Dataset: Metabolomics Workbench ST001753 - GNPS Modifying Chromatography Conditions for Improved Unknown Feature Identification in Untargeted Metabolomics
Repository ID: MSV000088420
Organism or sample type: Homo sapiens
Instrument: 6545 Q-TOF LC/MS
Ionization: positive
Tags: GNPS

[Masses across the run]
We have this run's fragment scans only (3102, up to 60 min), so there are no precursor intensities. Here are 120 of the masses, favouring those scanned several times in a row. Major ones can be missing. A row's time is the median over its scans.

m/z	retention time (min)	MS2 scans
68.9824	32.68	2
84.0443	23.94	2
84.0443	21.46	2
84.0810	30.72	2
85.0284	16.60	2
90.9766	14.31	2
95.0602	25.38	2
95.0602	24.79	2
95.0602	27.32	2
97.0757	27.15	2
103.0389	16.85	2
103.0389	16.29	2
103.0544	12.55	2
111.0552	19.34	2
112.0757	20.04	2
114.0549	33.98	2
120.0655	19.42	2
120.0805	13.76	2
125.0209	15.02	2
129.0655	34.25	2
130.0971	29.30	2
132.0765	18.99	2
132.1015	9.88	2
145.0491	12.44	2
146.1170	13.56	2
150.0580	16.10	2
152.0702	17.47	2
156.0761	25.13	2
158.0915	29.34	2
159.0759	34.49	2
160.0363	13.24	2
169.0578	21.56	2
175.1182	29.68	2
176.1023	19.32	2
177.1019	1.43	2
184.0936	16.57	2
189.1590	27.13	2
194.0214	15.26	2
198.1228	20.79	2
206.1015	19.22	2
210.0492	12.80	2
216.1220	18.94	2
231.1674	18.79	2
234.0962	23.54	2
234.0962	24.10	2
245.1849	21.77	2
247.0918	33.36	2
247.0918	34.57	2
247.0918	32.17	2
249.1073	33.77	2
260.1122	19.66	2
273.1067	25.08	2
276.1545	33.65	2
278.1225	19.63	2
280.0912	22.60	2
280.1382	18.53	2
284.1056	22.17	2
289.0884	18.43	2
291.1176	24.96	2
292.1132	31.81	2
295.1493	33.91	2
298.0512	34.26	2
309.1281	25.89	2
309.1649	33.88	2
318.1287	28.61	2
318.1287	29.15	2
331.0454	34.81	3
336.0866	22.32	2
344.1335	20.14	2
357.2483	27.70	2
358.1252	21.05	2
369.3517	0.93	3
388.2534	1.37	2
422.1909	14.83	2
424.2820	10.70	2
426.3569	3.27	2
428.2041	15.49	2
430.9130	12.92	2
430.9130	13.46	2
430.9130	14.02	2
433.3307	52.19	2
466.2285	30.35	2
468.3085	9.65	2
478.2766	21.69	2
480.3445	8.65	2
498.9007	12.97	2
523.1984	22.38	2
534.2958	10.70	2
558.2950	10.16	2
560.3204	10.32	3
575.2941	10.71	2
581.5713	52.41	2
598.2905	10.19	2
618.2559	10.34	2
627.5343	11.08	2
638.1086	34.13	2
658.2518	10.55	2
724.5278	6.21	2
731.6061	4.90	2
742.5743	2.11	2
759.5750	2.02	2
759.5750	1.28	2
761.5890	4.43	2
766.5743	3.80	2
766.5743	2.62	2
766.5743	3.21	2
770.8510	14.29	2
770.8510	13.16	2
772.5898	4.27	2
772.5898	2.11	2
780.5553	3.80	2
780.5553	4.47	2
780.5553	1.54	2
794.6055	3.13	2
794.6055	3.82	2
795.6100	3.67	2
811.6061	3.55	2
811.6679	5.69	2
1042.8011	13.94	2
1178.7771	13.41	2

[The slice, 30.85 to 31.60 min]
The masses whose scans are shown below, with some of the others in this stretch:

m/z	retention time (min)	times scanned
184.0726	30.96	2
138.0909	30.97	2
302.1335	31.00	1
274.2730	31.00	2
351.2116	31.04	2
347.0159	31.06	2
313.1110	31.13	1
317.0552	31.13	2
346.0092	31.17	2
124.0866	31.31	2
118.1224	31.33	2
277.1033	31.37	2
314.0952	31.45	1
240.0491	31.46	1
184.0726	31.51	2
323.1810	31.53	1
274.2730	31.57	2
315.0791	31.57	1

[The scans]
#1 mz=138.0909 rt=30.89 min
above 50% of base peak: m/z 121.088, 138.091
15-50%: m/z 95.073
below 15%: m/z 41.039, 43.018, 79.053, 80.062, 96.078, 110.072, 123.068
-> Fragment formulas: 43.018 C2H3O+, 41.039 C3H5+. Likely formula C8H11NO ([M+H]+, ion C8H12NO+). Confidence 0.72.
Ranked candidates:
2,4,6-Trimethylpyridine 1-oxide, Cc1cc(C)[n+]([O-])c(C)c1 as [M+H]+ 0.25
1-hydroxy-2,4,5-trimethylpyridin-1-ium, Cc1cc(C)[n+](O)cc1C as [M]+ 0.13
1-hydroxy-2,3,6-trimethylpyridin-1-ium, Cc1ccc(C)[n+](O)c1C as [M]+ 0.09
1-hydroxy-2,3,4-trimethylpyridin-1-ium, Cc1cc[n+](O)c(C)c1C as [M]+ 0.07
2,3,5-trimethyl-1-oxidopyridin-1-ium, Cc1cc(C)c(C)[n+]([O-])c1 as [M+H]+ 0.04
other 0.42

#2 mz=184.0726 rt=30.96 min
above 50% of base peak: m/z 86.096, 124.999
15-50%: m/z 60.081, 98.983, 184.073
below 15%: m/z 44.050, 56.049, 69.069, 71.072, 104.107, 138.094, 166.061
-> Composition C5H15NO4P+; not identified further. Confidence 1.00.

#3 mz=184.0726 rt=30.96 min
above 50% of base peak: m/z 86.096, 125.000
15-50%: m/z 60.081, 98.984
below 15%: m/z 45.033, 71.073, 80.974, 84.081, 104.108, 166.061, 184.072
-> Composition C5H15NO4P+; not identified further. Confidence 1.00.

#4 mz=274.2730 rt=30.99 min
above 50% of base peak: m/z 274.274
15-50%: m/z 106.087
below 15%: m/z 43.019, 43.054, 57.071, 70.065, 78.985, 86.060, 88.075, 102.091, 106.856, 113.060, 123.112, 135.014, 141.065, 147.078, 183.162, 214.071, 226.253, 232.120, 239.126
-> Fragments: 106.087 C4H12NO2+, 102.091 C5H12NO+, 88.075 C4H10NO+, 57.071 C4H9+. Likely formula C16H35NO2 ([M+H]+, ion C16H36NO2+). Confidence 0.88.
Ranked candidates:
Lauryldiethanolamine, CCCCCCCCCCCCN(CCO)CCO as [M+H]+ 0.33
Palmitic acid, CCCCCCCCCCCCCCCC(=O)O as [M+NH4]+ 0.33
Methyl pentadecanoate, CCCCCCCCCCCCCCC(=O)OC as [M+NH4]+ 0.03
other 0.31

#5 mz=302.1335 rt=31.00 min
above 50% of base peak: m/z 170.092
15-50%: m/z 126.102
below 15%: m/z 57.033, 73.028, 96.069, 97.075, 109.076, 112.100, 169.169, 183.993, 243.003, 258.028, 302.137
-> Losses from the precursor: C5H8O4 to 170.092, C6H8O6 to 126.102. Ion formula probably C12H20N3O6+. Confidence 0.78.
Ranked candidates:
C[n+]1cc(CC(N)C(=O)O)n(C2OC(CO)C(O)C2O)c1 as [M]+ 0.14
Cn1cncc1CC(NC1OC(CO)C(O)C1O)C(=O)O as [M+H]+ (in silico) 0.12
other 0.74

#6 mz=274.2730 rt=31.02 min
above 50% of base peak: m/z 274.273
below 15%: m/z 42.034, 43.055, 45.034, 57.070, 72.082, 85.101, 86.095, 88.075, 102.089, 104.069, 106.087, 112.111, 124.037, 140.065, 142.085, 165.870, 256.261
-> Fragment formulas: 256.261 C16H34NO+, 112.111 C7H14N+, 88.075 C4H10NO+, 72.082 C4H10N+. Composition C16H36NO2+; not identified further. Confidence 1.00.
Ranked candidates:
Lauryldiethanolamine, CCCCCCCCCCCCN(CCO)CCO as [M+H]+ 0.36
Palmitic acid, CCCCCCCCCCCCCCCC(=O)O as [M+NH4]+ 0.14
other 0.50

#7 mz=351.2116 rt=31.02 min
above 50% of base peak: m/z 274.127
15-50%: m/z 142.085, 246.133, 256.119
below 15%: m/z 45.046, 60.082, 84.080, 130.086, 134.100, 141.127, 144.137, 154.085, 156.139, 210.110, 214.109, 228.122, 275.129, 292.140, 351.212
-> Losses from the precursor: C3H9N to 292.140. Ranked ion formulas (unconfirmed): C15H31N2O7+ 0.20.

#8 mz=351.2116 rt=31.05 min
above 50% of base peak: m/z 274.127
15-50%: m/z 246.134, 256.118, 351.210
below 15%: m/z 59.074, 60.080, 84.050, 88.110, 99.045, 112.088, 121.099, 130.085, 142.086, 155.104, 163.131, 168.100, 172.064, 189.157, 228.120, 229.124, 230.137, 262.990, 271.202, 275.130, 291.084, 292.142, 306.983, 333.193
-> Fragments with one fitting formula: 60.080 C3H10N+. Ranked ion formulas (unconfirmed): C15H31N2O7+ 0.15.

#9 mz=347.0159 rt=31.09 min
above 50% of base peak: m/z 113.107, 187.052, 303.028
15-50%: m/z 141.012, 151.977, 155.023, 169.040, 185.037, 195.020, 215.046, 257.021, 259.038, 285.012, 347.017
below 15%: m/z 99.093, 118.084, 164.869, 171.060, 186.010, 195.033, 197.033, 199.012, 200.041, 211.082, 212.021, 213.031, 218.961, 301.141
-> Losses from the precursor: CO2 to 303.028. Fragments with one fitting formula: 113.107 C6H13N2+, 99.093 C5H11N2+.

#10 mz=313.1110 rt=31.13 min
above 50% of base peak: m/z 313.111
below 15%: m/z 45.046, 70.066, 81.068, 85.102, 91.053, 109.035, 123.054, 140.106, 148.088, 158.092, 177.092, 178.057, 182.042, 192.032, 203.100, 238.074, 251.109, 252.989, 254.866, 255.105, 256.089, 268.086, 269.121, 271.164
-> Losses from the precursor: CO2 to 269.121. Fragments with one fitting formula: 85.102 C6H13+, 70.066 C4H8N+. Often a marker: 70.066 (proline immonium); isomers are possible.

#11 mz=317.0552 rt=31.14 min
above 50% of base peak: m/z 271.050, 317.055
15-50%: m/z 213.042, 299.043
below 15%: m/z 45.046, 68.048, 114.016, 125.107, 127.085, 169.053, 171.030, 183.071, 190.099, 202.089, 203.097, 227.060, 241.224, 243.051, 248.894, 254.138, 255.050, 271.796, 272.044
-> Losses from the precursor: H2O to 299.043, CH2O2 to 271.050. Ranked ion formulas (unconfirmed): C10H13N4O6S+ 0.47.

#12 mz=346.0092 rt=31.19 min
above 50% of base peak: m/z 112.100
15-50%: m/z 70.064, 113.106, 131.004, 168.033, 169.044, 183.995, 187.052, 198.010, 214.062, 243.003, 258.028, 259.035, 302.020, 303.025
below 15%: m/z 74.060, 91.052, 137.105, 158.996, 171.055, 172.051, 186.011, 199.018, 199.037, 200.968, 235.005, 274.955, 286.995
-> Losses from the precursor: CO2 to 302.020. Fragments with one fitting formula: 74.060 C3H8NO+, 70.064 C4H8N+. Often a marker: 70.064 (proline immonium); isomers are possible.

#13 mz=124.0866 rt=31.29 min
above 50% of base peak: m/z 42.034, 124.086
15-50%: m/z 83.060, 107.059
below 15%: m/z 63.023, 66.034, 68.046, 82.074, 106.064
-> Composition C6H10N3+; not identified further. Confidence 1.00.

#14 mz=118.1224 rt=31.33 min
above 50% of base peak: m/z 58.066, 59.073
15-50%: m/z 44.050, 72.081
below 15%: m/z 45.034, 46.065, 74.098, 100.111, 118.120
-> Losses from the precursor: C2H6O to 72.081. Peaks explained: 100.111 C6H14N+, 72.081 C4H10N+, 58.066 C3H8N+, 45.034 C2H5O+, 44.050 C2H6N+. [M+H]+ of C6H15NO, probably N,N-Diethylethanolamine, CCN(CC)CCO. Confidence 0.80.
Ranked candidates for C6H15NO [M+H]+:
N,N-Diethylethanolamine, CCN(CC)CCO 0.80
other 0.20

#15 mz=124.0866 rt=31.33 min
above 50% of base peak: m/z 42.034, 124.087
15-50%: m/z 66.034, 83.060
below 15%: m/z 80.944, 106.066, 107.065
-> Fragment formulas: 83.060 C4H7N2+, 66.034 C4H4N+, 42.034 C2H4N+. Composition C6H10N3+; not identified further. Confidence 0.98.

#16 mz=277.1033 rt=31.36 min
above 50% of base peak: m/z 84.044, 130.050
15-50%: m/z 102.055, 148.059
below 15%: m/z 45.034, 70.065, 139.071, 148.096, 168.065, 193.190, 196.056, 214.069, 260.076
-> The precursor loses C5H7NO3 (pyroglutamic acid) to 148.059. .gamma.-Glutamyl-L-glutamic Acid, C10H16N2O7, [M+H]+, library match (level 2). SMILES NC(CCC(=O)NC(CCC(=O)O)C(=O)O)C(=O)O

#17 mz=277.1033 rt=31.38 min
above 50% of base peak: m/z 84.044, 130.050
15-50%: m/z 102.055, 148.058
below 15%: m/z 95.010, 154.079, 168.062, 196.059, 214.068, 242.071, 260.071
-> .gamma.-Glutamyl-L-glutamic Acid, C10H16N2O7, [M+H]+, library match (level 2). SMILES NC(CCC(=O)NC(CCC(=O)O)C(=O)O)C(=O)O

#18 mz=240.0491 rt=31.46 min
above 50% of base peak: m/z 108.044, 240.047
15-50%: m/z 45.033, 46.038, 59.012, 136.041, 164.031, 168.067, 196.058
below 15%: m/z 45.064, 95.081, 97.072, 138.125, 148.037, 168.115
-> Ion formula probably C8H11NNaO6+. This ion alone may not settle the call. Confidence 0.72.

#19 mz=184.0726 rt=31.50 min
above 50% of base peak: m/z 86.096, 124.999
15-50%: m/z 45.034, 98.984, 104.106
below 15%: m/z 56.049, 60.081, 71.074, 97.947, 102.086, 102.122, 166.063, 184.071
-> Fragment formulas: 124.999 C2H6O4P+, 86.096 C5H12N+. Composition C5H15NO4P+; not identified further. Confidence 1.00.

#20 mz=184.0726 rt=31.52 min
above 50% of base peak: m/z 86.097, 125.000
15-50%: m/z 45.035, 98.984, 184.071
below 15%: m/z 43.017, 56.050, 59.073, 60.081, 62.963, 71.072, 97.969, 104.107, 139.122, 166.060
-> Composition C5H15NO4P+; not identified further. Confidence 1.00.

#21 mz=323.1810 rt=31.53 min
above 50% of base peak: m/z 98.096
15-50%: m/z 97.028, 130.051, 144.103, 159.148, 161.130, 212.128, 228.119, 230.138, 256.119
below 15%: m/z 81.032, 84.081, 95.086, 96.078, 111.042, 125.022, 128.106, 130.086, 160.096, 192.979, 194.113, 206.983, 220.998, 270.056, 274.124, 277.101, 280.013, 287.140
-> Losses from the precursor: C6H10O5 to 161.130. Ranked ion formulas (unconfirmed): C13H27N2O7+ 0.57. If right, neutral C13H26N2O7, [M+H]+. If C13H27N2O7+: peaks explained: 161.130 C7H17N2O2+, 98.096 C6H12N+.

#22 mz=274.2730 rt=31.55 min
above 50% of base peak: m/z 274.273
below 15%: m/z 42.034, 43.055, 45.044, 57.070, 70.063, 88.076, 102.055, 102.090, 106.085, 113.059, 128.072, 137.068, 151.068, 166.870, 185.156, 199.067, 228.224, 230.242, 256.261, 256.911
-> Losses from the precursor: H2O to 256.261. [M+H]+ of C16H35NO2; a weak lead is Lauryldiethanolamine, CCCCCCCCCCCCN(CCO)CCO or something close to it. Confidence 0.55.
Ranked candidates:
Lauryldiethanolamine, CCCCCCCCCCCCN(CCO)CCO as [M+H]+ 0.33
Palmitic acid, CCCCCCCCCCCCCCCC(=O)O as [M+NH4]+ 0.21
other 0.46

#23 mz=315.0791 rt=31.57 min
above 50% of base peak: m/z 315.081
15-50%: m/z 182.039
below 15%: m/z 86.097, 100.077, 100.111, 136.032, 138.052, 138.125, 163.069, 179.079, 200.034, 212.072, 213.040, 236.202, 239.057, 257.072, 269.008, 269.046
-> Ion formula probably C10H16N2NaO8+.

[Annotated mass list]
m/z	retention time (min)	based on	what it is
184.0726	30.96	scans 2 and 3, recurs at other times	C5H15NO4P+ (perhaps background, or a peak's tail)
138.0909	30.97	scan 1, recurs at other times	probably C8H11NO [M+H]+ (perhaps background, or a peak's tail)
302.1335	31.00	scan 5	tentatively C12H20N3O6+
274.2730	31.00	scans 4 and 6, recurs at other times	probably C16H35NO2 [M+H]+ (perhaps background, or a peak's tail)
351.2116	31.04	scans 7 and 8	unlabelled
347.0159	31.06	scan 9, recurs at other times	unlabelled (perhaps background, or a peak's tail)
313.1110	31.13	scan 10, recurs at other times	unlabelled (perhaps background, or a peak's tail)
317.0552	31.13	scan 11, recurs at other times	unlabelled (perhaps background, or a peak's tail)
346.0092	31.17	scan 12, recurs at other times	unlabelled (perhaps background, or a peak's tail)
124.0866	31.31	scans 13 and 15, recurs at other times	C6H10N3+ (perhaps background, or a peak's tail)
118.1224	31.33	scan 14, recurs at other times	likely N,N-Diethylethanolamine, C6H15NO [M+H]+, usually a lab contaminant (perhaps background, or a peak's tail)
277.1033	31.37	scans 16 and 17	putatively .gamma.-Glutamyl-L-glutamic Acid, C10H16N2O7 [M+H]+
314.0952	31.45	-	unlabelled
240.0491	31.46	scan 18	tentatively C8H11NNaO6+
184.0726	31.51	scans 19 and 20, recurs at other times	C5H15NO4P+ (perhaps background, or a peak's tail)
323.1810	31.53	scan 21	unlabelled
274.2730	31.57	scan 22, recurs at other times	tentatively Lauryldiethanolamine or an isomer, C16H35NO2 [M+H]+, usually a lab contaminant (perhaps background, or a peak's tail)
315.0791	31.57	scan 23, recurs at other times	tentatively C10H16N2NaO8+ (perhaps background, or a peak's tail)